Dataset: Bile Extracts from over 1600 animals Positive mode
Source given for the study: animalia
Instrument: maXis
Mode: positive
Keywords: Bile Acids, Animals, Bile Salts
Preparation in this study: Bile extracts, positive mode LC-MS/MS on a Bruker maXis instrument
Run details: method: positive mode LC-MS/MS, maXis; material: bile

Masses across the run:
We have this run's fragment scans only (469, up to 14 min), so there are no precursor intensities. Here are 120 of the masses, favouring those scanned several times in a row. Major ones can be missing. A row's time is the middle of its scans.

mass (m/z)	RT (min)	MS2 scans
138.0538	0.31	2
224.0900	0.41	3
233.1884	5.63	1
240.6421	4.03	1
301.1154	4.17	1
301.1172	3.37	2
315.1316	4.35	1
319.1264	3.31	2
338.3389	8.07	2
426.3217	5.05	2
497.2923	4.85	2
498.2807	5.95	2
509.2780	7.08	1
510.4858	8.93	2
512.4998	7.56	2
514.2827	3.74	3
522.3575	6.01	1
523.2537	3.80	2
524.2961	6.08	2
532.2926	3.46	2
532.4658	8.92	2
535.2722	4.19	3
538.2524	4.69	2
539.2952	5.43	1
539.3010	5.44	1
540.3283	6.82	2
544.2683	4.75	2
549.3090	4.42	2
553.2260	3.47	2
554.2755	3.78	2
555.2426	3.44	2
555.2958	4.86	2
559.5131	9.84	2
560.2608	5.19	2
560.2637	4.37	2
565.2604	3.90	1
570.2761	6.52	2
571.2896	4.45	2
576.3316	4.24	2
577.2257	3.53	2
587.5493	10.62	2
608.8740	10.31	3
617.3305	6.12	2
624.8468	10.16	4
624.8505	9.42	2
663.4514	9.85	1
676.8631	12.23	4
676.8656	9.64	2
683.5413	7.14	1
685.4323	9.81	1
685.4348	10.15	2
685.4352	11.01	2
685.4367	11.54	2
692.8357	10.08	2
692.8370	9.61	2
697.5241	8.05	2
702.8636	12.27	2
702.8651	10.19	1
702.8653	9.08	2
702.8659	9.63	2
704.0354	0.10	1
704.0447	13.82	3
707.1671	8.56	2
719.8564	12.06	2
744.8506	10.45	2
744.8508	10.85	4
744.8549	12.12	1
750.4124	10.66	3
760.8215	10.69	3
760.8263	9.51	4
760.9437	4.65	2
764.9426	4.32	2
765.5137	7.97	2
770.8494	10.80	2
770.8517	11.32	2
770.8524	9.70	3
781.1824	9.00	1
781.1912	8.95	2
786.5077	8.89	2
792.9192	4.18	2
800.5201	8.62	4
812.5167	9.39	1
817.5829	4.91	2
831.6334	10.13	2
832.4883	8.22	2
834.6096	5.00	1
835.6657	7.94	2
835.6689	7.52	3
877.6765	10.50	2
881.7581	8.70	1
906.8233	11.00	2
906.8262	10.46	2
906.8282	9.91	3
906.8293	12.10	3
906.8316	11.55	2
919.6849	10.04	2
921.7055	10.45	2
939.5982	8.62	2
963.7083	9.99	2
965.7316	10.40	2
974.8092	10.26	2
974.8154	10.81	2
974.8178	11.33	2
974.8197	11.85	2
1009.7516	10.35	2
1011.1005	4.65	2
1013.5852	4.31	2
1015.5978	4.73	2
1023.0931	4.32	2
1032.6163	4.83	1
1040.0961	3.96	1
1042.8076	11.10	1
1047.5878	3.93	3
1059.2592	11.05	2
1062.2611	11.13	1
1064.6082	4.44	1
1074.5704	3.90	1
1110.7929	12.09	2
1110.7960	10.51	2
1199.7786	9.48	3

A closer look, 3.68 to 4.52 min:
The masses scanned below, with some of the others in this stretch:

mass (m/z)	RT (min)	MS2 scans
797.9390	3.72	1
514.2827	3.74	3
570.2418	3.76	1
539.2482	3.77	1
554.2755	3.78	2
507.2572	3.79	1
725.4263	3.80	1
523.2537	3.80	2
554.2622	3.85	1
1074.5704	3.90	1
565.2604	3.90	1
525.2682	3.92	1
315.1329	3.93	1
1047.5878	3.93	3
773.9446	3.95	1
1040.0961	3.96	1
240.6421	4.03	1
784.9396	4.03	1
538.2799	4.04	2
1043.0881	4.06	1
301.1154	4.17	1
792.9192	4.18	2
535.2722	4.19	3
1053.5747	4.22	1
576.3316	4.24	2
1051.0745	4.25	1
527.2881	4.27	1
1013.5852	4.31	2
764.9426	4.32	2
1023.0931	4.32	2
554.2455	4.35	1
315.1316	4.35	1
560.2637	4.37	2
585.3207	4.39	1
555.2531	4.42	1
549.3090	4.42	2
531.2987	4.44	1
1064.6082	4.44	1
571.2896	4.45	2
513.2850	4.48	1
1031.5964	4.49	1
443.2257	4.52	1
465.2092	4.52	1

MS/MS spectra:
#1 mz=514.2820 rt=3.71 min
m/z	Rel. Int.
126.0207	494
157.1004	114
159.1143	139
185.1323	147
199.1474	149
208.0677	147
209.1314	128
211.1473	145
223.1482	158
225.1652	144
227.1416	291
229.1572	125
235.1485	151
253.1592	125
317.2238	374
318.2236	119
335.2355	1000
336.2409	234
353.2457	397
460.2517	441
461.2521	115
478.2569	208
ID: Ion formula C26H44NO7S+; adduct and structure open. Likely class: Steroids and steroid derivatives.
Peak formulas, by exact mass:
  126.0207 C2H8NO3S+
  157.1004 C12H13+
  185.1323 C14H17+
  199.1474 C15H19+
  209.1314 C16H17+
  211.1473 C16H19+
  223.1482 C17H19+
  227.1416 C16H19O+
  229.1572 C16H21O+
  235.1485 C18H19+
  253.1592 C18H21O+
  317.2238 C24H29+
  335.2355 C24H31O+
  353.2457 C24H33O2+
  460.2517 C26H38NO4S+ (loss of 3 H2O)

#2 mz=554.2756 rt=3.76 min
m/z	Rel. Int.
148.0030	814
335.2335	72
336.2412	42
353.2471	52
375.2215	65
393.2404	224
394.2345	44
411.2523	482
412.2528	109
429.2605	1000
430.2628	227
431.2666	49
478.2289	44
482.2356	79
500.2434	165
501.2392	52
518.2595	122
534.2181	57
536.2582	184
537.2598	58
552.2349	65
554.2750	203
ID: Tentatively CC(CCC(=O)NCCS(=O)(=O)O)C1CCC2C3C(O)CC4C(O)C(O)CCC4(C)C3CC(O)C12C or a related isomer (C26H45NO8S, [M+Na]+). Likely class: Steroids and steroid derivatives.
Ranked candidates for C26H45NO8S [M+Na]+:
  CC(CCC(=O)NCCS(=O)(=O)O)C1CCC2C3C(O)CC4C(O)C(O)CCC4(C)C3CC(O)C12C: 3%
  CC(CCC(=O)NCCS(=O)(=O)O)C1CCC2(O)C3C(O)CC4CC(O)CC(O)C4(C)C3CCC12C: 3%
  CC(CCC(=O)NCCS(=O)(=O)O)C1CCC2C3C(O)CC4(O)CC(O)CCC4(C)C3CC(O)C12C (in silico): 3%
  CC(CCC(=O)NCCS(=O)(=O)O)C1C(O)CC2C3C(O)CC4CC(O)CCC4(C)C3CC(O)C21C (in silico): 3%
  none of these: 88%
Peak formulas, by exact mass:
  375.2215 C19H35O5S+ (loss of C7H10NNaO3)
  554.2750 C26H45NNaO8S+ (precursor)

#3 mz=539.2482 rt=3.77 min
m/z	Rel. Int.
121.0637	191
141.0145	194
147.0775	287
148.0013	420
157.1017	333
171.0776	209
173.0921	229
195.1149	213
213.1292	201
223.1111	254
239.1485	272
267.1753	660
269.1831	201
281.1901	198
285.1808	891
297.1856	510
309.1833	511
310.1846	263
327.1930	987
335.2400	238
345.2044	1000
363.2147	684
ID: Tentative composition C27H39O11+.
Peak formulas, by exact mass:
  121.0637 C8H9O+
  157.1017 C12H13+
  195.1149 C15H15+
  223.1111 C16H15O+
  239.1485 C10H23O6+
  267.1753 C19H23O+
  281.1901 C20H25O+
  297.1856 C20H25O2+
  309.1833 C21H25O2+
  327.1930 C21H27O3+
  345.2044 C21H29O4+ (loss of C6H10O7)
  363.2147 C21H31O5+ (loss of C6H8O6)

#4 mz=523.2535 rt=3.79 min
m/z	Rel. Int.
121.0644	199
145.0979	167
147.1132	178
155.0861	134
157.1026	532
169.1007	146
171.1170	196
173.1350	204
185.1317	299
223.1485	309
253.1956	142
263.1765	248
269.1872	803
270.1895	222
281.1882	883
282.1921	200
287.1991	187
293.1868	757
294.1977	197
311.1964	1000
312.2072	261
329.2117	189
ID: Tentative composition C27H39O10+.
Peak formulas, by exact mass:
  121.0644 C8H9O+
  155.0861 C12H11+
  169.1007 C13H13+
  171.1170 C13H15+
  185.1317 C14H17+
  223.1485 C17H19+
  253.1956 C19H25+
  269.1872 C19H25O+
  281.1882 C20H25O+
  287.1991 C19H27O2+
  329.2117 C21H29O3+ (loss of C6H10O7)

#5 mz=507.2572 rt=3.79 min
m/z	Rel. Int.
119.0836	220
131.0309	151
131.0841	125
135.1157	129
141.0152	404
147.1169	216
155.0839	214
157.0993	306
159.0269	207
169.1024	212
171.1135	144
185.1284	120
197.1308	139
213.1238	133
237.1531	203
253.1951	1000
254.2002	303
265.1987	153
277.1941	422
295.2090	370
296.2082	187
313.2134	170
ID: Tentative composition C27H39O9+.
Peak formulas, by exact mass:
  131.0841 C10H11+
  135.1157 C10H15+
  147.1169 C11H15+
  155.0839 C12H11+
  197.1308 C15H17+
  253.1951 C19H25+
  265.1987 C13H29O5+
  277.1941 C21H25+
  295.2090 C14H31O6+
  313.2134 C21H29O2+ (loss of C6H10O7)

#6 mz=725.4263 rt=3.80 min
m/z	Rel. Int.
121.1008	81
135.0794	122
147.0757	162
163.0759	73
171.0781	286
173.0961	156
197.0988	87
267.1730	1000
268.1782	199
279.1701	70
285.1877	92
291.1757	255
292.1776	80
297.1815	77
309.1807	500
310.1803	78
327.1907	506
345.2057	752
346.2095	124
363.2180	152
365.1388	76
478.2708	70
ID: Tentative composition C42H61O10+. Likely class: Steroids and steroid derivatives. This ion alone may not settle the call.
Peak formulas, by exact mass:
  121.1008 C9H13+
  135.0794 C9H11O+
  163.0759 C10H11O2+
  173.0961 C12H13O+
  267.1730 C19H23O+
  291.1757 C21H23O+
  345.2057 C21H29O4+
  363.2180 C21H31O5+
  365.1388 C22H21O5+

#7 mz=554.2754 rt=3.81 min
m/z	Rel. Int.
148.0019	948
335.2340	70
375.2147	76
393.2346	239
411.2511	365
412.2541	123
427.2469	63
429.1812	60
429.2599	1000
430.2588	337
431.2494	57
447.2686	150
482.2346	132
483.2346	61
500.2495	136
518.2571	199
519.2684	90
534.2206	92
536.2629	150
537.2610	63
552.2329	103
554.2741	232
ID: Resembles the [M+Na]+ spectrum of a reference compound (CC(CCC(=O)NCCS(=O)(=O)O)C1CCC2C3C(O)CC4CC(=O)CCC4(C)C3CC(O)C12C, m/z 536.2652); the precursor differs by +H2O. That gives C26H45NNaO8S+. Treat the relationship as a lead only.
Peak formulas, by exact mass:
  429.2599 C24H38NaO5+ (loss of C2H7NO3S)
  483.2346 C23H40NaO7S+ (loss of C3H5NO)
  536.2629 C26H43NNaO7S+ (loss of H2O)
  554.2741 C26H45NNaO8S+ (precursor)

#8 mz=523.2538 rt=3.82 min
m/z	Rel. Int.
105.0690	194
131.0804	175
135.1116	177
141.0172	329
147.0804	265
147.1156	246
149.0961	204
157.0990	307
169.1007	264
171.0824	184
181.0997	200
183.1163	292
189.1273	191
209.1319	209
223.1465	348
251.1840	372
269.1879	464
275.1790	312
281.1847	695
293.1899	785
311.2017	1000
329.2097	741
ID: Tentative composition C27H39O10+.
Peak formulas, by exact mass:
  105.0690 C8H9+
  141.0172 C6H5O4+
  147.0804 C10H11O+
  147.1156 C11H15+
  149.0961 C10H13O+
  169.1007 C13H13+
  181.0997 C14H13+
  183.1163 C14H15+
  189.1273 C13H17O+
  209.1319 C16H17+
  223.1465 C17H19+
  251.1840 C12H27O5+
  269.1879 C19H25O+
  275.1790 C21H23+
  293.1899 C21H25O+
  311.2017 C21H27O2+
  329.2097 C21H29O3+ (loss of C6H10O7)

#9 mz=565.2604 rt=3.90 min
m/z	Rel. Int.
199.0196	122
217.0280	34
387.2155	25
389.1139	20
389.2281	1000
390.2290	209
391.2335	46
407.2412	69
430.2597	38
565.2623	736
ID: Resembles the [M+Na]+ spectrum of Cholic acid glucuronide (CC(CCC(=O)O)C1CCC2C3C(O)CC4CC(OC5OC(C(=O)O)C(O)C(O)C5O)CCC4(C)C3CC(O)C12C, m/z 607.3089); the precursor differs by -C3H6. So [M+Na]+ of C27H42O11. The scaffold is a hypothesis.
Peak formulas, by exact mass:
  199.0196 C6H8NaO6+
  389.2281 C21H34NaO5+ (loss of C6H8O6)
  565.2623 C27H42NaO11+ (precursor)

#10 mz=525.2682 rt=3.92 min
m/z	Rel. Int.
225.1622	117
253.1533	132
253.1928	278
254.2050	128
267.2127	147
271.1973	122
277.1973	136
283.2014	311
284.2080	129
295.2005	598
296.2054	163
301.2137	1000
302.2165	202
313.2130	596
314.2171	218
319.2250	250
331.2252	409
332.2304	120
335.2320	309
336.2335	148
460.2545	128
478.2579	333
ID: Tentative composition C27H41O10+. A better scan would help confirm this.

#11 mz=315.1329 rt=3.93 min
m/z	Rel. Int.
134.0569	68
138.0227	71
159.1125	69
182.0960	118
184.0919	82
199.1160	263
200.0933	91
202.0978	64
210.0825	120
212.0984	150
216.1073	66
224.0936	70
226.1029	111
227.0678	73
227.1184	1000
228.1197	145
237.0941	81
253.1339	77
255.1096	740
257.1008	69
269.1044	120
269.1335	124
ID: Ion C17H19N2O4+, likely [M+H]+ of C17H18N2O4; structure open. Much of the strong signal is not assigned to this ion.

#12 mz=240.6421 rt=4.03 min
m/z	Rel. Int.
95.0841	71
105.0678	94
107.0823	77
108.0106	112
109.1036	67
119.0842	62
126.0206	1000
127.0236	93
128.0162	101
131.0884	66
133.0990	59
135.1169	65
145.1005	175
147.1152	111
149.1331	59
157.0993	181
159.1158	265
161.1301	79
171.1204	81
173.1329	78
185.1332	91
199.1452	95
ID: Unknown.

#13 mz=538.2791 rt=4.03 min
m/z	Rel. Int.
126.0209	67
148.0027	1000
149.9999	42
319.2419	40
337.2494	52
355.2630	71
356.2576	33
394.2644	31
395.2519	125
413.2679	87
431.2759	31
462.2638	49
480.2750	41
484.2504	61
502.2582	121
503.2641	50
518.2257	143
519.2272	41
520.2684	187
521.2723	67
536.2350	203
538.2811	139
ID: Ion formula C26H45NNaO7S+; adduct and structure open. Likely class: Steroids and steroid derivatives.
Peak formulas, by exact mass:
  126.0209 C2H8NO3S+
  520.2684 C26H43NNaO6S+ (loss of H2O)
  538.2811 C26H45NNaO7S+ (precursor)

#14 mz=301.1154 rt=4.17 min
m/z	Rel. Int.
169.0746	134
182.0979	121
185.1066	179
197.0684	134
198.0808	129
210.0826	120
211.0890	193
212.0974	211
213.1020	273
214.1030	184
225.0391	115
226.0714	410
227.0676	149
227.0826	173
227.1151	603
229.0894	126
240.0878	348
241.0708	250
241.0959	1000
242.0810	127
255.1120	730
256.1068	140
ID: Ion C16H17N2O4+, likely [M+H]+ of C16H16N2O4; structure open. A better scan would help confirm this.
Peak formulas, by exact mass:
  169.0746 C11H9N2+ (loss of C5H8O4)
  185.1066 C12H13N2+ (loss of C4H4O4)
  213.1020 C13H13N2O+ (loss of C3H4O3)
  227.0826 C13H11N2O2+ (loss of C3H6O2)
  241.0959 C14H13N2O2+ (loss of C2H4O2)
  242.0810 C14H12NO3+ (loss of C2H5NO)
  255.1120 C15H15N2O2+ (loss of CH2O2)

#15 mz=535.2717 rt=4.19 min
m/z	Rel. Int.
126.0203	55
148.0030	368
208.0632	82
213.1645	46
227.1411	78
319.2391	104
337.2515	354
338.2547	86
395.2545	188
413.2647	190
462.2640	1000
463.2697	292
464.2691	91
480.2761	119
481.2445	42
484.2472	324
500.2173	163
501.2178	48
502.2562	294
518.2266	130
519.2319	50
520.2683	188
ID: Tentative composition C27H44NaO7S+. This ion alone may not settle the call.
Peak formulas, by exact mass:
  213.1645 C16H21+

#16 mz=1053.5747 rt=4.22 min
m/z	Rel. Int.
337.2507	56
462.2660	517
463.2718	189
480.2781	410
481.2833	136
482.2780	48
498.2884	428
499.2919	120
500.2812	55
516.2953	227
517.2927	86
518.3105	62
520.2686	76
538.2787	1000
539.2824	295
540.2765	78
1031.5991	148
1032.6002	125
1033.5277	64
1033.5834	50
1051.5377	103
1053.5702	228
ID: Ion formula C52H90N2NaO14S2+; adduct and structure open.

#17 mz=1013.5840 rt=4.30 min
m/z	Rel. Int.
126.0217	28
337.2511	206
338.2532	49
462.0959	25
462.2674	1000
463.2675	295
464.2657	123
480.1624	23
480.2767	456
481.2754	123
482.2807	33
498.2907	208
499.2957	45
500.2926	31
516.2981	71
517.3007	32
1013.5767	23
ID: Tentative composition C52H89N2O13S2+. This ion alone may not settle the call.

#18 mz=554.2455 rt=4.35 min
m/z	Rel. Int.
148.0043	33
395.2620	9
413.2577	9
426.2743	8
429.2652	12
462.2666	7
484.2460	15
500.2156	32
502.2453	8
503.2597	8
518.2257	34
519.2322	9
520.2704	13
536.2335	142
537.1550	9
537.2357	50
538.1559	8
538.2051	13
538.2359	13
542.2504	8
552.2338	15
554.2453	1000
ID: Losses from the precursor: H2O to 536.2335, 2 H2O to 518.2257, 3 H2O to 500.2156.

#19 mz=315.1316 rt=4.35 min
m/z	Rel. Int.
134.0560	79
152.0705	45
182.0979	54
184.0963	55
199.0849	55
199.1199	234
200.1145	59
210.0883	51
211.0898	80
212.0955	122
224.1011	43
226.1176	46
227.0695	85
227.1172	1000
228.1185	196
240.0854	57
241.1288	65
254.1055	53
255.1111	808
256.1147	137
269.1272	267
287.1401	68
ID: Ion C17H19N2O4+, likely [M+H]+ of C17H18N2O4; structure open.
Peak formulas, by exact mass:
  152.0705 C8H10NO2+ (loss of C9H9NO2)
  184.0963 C9H14NO3+ (loss of C8H5NO)
  199.0849 C12H11N2O+ (loss of C5H8O3)
  227.0695 C14H11O3+ (loss of C3H8N2O)
  227.1172 C14H15N2O+ (loss of C3H4O3)
  255.1111 C15H15N2O2+ (loss of C2H4O2)
  269.1272 C16H17N2O2+ (loss of CH2O2)
  287.1401 C16H19N2O3+ (loss of CO)

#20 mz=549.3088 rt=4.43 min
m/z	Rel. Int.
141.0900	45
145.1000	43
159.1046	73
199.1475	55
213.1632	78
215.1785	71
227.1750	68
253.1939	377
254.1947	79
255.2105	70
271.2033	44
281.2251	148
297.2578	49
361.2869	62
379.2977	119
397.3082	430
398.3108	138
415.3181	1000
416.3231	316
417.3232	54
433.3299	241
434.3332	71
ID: Ion formula C27H49O9S+; adduct and structure open. A better scan would help confirm this. Much of the strong signal is not assigned to this ion.

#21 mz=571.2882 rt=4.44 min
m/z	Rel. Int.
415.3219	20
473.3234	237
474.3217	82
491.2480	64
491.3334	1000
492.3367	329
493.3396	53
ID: Ion C27H48NaO9S+, likely [M+Na]+ of C27H48O9S; structure open. Likely class: Steroids and steroid derivatives.
Peak formulas, by exact mass:
  473.3234 C27H46NaO5+ (loss of H2O4S)
  491.3334 C27H48NaO6+ (loss of SO3)

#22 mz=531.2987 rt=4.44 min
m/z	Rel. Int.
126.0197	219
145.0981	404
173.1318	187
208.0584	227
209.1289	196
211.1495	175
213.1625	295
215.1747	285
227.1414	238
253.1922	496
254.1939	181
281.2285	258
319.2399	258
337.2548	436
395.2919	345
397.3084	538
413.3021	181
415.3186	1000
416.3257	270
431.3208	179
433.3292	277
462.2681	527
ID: Tentative composition C27H47O8S+. Much of the strong signal is not assigned to this ion.

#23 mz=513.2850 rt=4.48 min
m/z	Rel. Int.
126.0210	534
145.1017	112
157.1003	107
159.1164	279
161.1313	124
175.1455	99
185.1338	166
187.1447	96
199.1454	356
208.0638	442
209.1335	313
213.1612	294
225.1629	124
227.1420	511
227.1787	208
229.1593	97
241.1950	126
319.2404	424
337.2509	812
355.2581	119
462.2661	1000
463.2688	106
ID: Ion C27H45O7S+, likely [M+H-2H2O]+ of C27H48O9S; structure open. Likely class: Steroids and steroid derivatives. A better scan would help confirm this.
Ranked candidates for C27H48O9S [M+H-2H2O]+:
  5beta-scymnol sulfate, CC(CCC(O)C(CO)COS(=O)(=O)O)C1CCC2C3C(O)CC4CC(O)CCC4(C)C3CC(O)C12C: 35%
  none of these: 65%
Peak formulas, by exact mass:
  145.1017 C11H13+
  157.1003 C12H13+
  159.1164 C12H15+
  161.1313 C12H17+
  185.1338 C14H17+
  209.1335 C16H17+
  225.1629 C17H21+
  227.1420 C16H19O+
  227.1787 C17H23+
  229.1593 C16H21O+
  241.1950 C18H25+
  319.2404 C24H31+
  337.2509 C24H33O+

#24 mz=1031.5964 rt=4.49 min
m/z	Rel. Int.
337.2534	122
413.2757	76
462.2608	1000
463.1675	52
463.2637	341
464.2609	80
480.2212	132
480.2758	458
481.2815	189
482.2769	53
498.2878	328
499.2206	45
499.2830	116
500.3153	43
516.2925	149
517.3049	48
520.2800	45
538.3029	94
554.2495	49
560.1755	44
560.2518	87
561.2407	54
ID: Ion formula C52H91N2O14S2+; adduct and structure open. Likely class: Steroids and steroid derivatives.
Peak formulas, by exact mass:
  462.2608 C29H36NO4+

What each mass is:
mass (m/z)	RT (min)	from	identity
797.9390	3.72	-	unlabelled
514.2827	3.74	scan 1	C26H44NO7S+
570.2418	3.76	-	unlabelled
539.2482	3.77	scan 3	tentatively C27H39O11+
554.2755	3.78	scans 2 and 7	tentatively CC(CCC(=O)NCCS(=O)(=O)O)C1CCC2C3C(O)CC4C(O)C(O)CCC4(C)C3CC(O)C12C or an isomer, C26H45NO8S [M+Na]+
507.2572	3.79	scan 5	tentatively C27H39O9+
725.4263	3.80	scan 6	tentatively C42H61O10+
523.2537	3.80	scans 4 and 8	tentatively C27H39O10+
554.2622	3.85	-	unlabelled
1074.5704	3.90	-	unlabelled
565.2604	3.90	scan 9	probably C27H42O11 [M+Na]+
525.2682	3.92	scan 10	tentatively C27H41O10+
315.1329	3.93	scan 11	probably C17H18N2O4 [M+H]+ (the spectrum may be mixed)
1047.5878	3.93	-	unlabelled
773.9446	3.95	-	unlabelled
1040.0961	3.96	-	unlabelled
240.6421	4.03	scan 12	unlabelled
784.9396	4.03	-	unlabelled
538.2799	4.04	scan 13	C26H45NNaO7S+
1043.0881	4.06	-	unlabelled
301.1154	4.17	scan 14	probably C16H16N2O4 [M+H]+
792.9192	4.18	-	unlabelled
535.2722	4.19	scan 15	tentatively C27H44NaO7S+
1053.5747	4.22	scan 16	probably C52H90N2NaO14S2+
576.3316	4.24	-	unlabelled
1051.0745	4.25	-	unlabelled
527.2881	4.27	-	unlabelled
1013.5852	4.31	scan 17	tentatively C52H89N2O13S2+
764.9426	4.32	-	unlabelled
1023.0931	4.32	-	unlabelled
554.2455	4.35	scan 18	unlabelled
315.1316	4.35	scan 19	probably C17H18N2O4 [M+H]+
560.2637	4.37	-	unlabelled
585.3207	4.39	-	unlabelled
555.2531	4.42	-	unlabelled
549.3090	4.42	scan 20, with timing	probably [M+H]+ of the molecule that gives 571.2896 (C27H48O9S)
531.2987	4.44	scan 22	tentatively C27H47O8S+ (the spectrum may be mixed)
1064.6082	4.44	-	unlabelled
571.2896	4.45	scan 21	probably C27H48O9S [M+Na]+
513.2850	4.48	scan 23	probably C27H48O9S [M+H-2H2O]+
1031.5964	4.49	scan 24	C52H91N2O14S2+
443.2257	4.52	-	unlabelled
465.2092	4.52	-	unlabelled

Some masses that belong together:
- At 4.45 min, 2 masses probably come from one molecule, C27H48O9S: 571.2896 [M+Na]+ and 549.3090 [M+H]+.